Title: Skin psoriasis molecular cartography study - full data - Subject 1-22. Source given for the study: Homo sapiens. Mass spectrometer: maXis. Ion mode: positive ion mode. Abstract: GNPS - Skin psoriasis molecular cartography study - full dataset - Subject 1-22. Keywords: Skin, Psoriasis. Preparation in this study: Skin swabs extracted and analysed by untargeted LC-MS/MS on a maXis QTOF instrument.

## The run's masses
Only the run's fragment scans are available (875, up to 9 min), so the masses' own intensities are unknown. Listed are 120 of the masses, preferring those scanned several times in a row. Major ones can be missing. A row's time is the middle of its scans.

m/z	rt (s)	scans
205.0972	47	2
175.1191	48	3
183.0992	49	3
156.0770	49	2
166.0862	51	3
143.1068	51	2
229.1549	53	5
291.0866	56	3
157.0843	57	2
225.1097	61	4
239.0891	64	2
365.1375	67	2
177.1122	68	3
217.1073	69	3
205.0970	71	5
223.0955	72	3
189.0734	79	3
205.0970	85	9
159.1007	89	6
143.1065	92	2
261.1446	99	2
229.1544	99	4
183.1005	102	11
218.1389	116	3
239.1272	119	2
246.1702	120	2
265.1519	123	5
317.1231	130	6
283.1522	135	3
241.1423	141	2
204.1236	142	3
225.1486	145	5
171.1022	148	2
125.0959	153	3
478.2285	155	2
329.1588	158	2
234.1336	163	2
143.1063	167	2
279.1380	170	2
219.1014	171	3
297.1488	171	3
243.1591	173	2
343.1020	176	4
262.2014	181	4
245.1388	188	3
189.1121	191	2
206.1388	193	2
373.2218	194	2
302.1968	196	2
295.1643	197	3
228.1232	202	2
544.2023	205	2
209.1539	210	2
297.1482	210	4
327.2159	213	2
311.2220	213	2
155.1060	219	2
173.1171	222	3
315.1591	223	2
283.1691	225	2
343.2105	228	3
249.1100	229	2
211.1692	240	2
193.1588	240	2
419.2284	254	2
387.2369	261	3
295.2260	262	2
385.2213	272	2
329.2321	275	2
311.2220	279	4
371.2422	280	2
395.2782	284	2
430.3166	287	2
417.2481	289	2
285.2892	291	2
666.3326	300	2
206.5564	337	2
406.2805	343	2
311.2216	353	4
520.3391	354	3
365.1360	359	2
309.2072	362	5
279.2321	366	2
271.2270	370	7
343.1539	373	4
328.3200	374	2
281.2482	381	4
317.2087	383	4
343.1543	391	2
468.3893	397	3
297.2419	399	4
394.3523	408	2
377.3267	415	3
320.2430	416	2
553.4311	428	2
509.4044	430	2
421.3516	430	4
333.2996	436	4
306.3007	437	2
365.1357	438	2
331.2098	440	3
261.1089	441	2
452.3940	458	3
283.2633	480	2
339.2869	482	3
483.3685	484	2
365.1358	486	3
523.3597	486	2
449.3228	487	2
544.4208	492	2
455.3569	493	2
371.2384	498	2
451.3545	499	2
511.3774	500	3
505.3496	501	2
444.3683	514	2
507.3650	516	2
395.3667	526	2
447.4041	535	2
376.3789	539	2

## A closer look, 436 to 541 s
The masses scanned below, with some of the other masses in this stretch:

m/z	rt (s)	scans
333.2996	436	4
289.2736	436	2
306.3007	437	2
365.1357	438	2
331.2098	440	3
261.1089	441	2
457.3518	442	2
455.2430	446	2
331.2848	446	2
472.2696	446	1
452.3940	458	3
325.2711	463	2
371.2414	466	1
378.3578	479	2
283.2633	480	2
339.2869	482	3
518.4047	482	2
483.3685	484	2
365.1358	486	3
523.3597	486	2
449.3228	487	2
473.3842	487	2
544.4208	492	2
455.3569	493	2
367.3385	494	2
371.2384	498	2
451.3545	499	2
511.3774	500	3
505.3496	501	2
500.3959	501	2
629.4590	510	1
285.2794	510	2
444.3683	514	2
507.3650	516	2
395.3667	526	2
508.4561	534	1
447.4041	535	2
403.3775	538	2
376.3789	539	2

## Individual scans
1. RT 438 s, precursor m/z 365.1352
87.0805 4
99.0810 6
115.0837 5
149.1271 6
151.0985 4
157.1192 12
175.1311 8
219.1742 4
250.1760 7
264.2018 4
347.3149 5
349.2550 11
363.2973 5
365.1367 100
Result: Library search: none. No confident formula. Low-mass fragments fit 149.1271 C6H17N2O2+, 99.0810 C6H11O+.

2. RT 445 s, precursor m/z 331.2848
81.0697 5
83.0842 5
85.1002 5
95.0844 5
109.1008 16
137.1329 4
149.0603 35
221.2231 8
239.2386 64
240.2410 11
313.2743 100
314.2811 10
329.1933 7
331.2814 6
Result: Likely formula C19H38O4 ([M+H]+, ion C19H39O4+).
Peak assignments: 81.0697 = C6H9+; 83.0842 = C6H11+; 85.1002 = C6H13+; 95.0844 = C7H11+; 109.1008 = C8H13+; 137.1329 = C10H17+; 313.2743 = C19H37O3+ (loss of H2O); 331.2814 = C19H39O4+ precursor

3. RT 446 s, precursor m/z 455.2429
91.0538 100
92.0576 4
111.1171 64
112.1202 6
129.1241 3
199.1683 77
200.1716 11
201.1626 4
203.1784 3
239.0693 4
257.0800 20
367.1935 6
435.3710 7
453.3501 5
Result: The ion is C27H35O6+. This ion alone may not settle the call.
Peak assignments: 91.0538 = C7H7+; 111.1171 = C8H15+; 199.1683 = C12H23O2+; 239.0693 = C15H11O3+; 257.0800 = C15H13O4+ (loss of C12H22O2)

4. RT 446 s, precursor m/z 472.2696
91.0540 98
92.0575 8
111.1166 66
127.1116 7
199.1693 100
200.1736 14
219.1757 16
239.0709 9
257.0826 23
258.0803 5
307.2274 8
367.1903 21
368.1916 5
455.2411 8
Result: The ion is C27H38NO6+. Likely class: Benzene and substituted derivatives.
Peak assignments: 91.0540 = C7H7+; 111.1166 = C8H15+; 127.1116 = C8H15O+; 199.1693 = C12H23O2+; 219.1757 = C15H23O+; 239.0709 = C15H11O3+; 257.0826 = C18H11NO+•; 307.2274 = C19H31O3+ (loss of C8H7NO3); 367.1903 = C23H27O4+ (loss of C4H11NO2); 455.2411 = C27H35O6+ (loss of NH3)

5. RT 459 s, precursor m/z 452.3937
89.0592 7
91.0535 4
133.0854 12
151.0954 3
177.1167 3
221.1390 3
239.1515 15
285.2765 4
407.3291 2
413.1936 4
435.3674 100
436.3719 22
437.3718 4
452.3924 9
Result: Likely formula C24H50O6 ([M+NH4]+, ion C24H54NO6+). Likely class: Organooxygen compounds.
Peak assignments: 435.3674 = C24H51O6+ (loss of NH3); 452.3924 = C24H54NO6+ precursor
Structure candidates for C24H50O6 [M+NH4]+, most likely first: CCCCCCCCCCCCCCOCCOCCOCCOCCOCCO, p=52%; something else, p=48%

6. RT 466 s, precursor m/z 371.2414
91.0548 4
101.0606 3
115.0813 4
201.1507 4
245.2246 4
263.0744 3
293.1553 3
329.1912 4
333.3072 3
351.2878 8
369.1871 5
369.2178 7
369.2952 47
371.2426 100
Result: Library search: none. No confident formula. Low-mass fragments fit 101.0606 C5H9O2+, 91.0548 C7H7+.

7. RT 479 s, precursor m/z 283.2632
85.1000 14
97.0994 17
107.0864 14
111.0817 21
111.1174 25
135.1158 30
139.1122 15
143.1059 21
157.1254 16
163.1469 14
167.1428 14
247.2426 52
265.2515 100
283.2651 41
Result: [M+H]+ of FA 18:1, C18H34O2.
Peak assignments: 85.1000 = C6H13+ (loss of C12H22O2); 107.0864 = C8H11+; 111.1174 = C8H15+ (loss of C10H20O2); 135.1158 = C10H15+; 139.1122 = C9H15O+ (loss of C9H20O); 143.1059 = C8H15O2+ (loss of C10H20); 167.1428 = C11H19O+ (loss of C7H16O); 247.2426 = C18H31+ (loss of 2 H2O); 265.2515 = C18H33O+ (loss of H2O); 283.2651 = C18H35O2+ precursor

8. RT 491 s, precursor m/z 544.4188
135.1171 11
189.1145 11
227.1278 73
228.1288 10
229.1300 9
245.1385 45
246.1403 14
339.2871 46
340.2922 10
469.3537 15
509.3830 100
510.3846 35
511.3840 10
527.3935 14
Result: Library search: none. No confident formula. Precursor loses NH3 to 527.3935, H2O + NH3 to 509.3830. Low-mass fragments fit 135.1171 C10H15+.

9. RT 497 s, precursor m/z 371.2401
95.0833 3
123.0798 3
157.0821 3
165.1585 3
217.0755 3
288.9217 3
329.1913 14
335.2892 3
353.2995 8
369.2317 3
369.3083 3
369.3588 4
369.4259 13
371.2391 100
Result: Tentative composition C18H36NaO6+.

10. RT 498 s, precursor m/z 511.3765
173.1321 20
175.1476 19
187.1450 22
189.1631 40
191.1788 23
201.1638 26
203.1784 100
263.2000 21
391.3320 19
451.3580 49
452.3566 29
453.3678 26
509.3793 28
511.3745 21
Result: The ion is C33H51O4+. Likely class: Prenol lipids.
Peak assignments: 173.1321 = C13H17+; 175.1476 = C13H19+; 189.1631 = C14H21+; 191.1788 = C14H23+; 201.1638 = C15H21+; 203.1784 = C15H23+; 263.2000 = C17H27O2+; 451.3580 = C31H47O2+ (loss of C2H4O2); 511.3745 = C33H51O4+ precursor

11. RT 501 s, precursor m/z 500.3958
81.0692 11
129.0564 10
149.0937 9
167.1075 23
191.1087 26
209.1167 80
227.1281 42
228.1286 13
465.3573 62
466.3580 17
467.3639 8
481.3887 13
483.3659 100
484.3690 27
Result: Likely formula C28H50O6 ([M+NH4]+, ion C28H54NO6+).
Peak assignments: 81.0692 = C6H9+; 167.1075 = C10H15O2+; 209.1167 = C12H17O3+; 227.1281 = C12H19O4+; 465.3573 = C28H49O5+ (loss of H2O + NH3); 483.3659 = C28H51O6+ (loss of NH3)

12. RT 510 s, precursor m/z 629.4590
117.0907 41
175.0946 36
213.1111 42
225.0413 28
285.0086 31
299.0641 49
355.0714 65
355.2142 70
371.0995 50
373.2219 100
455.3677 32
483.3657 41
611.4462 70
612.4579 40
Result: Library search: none. No confident formula. Precursor loses H2O to 611.4462.

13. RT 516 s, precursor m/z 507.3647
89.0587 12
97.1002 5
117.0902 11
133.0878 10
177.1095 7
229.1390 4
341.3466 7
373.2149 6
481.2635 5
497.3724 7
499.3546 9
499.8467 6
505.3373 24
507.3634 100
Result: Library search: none. No confident formula. Low-mass fragments fit 97.1002 C7H13+, 89.0587 C4H9O2+.

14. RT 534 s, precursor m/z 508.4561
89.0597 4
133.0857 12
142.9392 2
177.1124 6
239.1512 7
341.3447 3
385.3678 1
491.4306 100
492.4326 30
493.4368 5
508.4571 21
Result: Likely formula C28H58O6 ([M+NH4]+, ion C28H62NO6+). Likely class: Organooxygen compounds.
Peak assignments: 491.4306 = C28H59O6+ (loss of NH3); 508.4571 = C28H62NO6+ precursor
Structure candidates for C28H58O6 [M+NH4]+, most likely first: 2-[2-[2-[2-(2-octadecoxyethoxy)ethoxy]ethoxy]ethoxy]ethanol, CCCCCCCCCCCCCCCCCCOCCOCCOCCOCCOCCO, p=44%; something else, p=56%

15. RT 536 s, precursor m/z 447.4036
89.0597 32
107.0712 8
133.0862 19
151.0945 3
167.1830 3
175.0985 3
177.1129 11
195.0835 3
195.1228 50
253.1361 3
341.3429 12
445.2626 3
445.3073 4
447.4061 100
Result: Likely formula C26H54O5 ([M+H]+, ion C26H55O5+).
Peak assignments: 107.0712 = C4H11O3+; 195.1228 = C8H19O5+; 341.3429 = C22H45O2+ (loss of C4H10O3); 447.4061 = C26H55O5+ precursor
Structure candidates for C26H54O5 [M+H]+, most likely first: 2-[2-[2-(2-octadecoxyethoxy)ethoxy]ethoxy]ethanol, CCCCCCCCCCCCCCCCCCOCCOCCOCCOCCO, p=49%; something else, p=51%

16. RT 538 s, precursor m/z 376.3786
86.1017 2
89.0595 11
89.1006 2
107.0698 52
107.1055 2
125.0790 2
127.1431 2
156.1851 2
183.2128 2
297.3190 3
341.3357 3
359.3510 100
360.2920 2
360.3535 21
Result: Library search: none. No confident formula. Precursor loses NH3 to 359.3510. Low-mass fragments fit 107.0698 C4H11O3+, 89.0595 C4H9O2+.

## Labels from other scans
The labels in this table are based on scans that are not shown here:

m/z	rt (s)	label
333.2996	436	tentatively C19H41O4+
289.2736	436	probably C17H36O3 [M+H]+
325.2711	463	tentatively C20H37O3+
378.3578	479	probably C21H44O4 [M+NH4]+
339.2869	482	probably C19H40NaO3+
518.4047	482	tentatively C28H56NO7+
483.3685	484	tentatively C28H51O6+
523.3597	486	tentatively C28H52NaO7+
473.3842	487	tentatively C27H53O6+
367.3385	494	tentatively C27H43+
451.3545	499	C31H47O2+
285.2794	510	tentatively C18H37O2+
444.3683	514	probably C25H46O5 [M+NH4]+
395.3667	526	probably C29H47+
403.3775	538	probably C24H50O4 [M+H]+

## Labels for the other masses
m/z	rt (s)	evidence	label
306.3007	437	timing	probably [M+NH4]+ of the molecule that gives 289.2736 (C17H36O3)
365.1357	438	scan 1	unassigned
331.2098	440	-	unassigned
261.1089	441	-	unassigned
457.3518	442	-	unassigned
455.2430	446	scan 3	probably C27H35O6+
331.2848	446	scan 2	probably C19H38O4 [M+H]+
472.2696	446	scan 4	C27H38NO6+
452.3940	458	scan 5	probably C24H50O6 [M+NH4]+
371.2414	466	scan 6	unassigned
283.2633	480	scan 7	FA 18:1, C18H34O2 [M+H]+
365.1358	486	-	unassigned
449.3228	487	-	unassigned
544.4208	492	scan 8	unassigned
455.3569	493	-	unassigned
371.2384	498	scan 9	tentatively C18H36NaO6+
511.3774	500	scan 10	C33H51O4+
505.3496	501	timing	probably [M+Na]+ of the molecule that gives 500.3959 (C28H50O6)
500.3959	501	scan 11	probably C28H50O6 [M+NH4]+
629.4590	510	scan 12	unassigned
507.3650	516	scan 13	unassigned
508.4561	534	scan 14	probably C28H58O6 [M+NH4]+
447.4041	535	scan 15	probably C26H54O5 [M+H]+
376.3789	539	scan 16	unassigned

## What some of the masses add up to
- At 436 s, 2 masses probably come from one molecule, C17H36O3: 289.2736 [M+H]+ and 306.3007 [M+NH4]+.
- At 501 s, 2 masses probably come from one molecule, C28H50O6: 500.3959 [M+NH4]+ and 505.3496 [M+Na]+.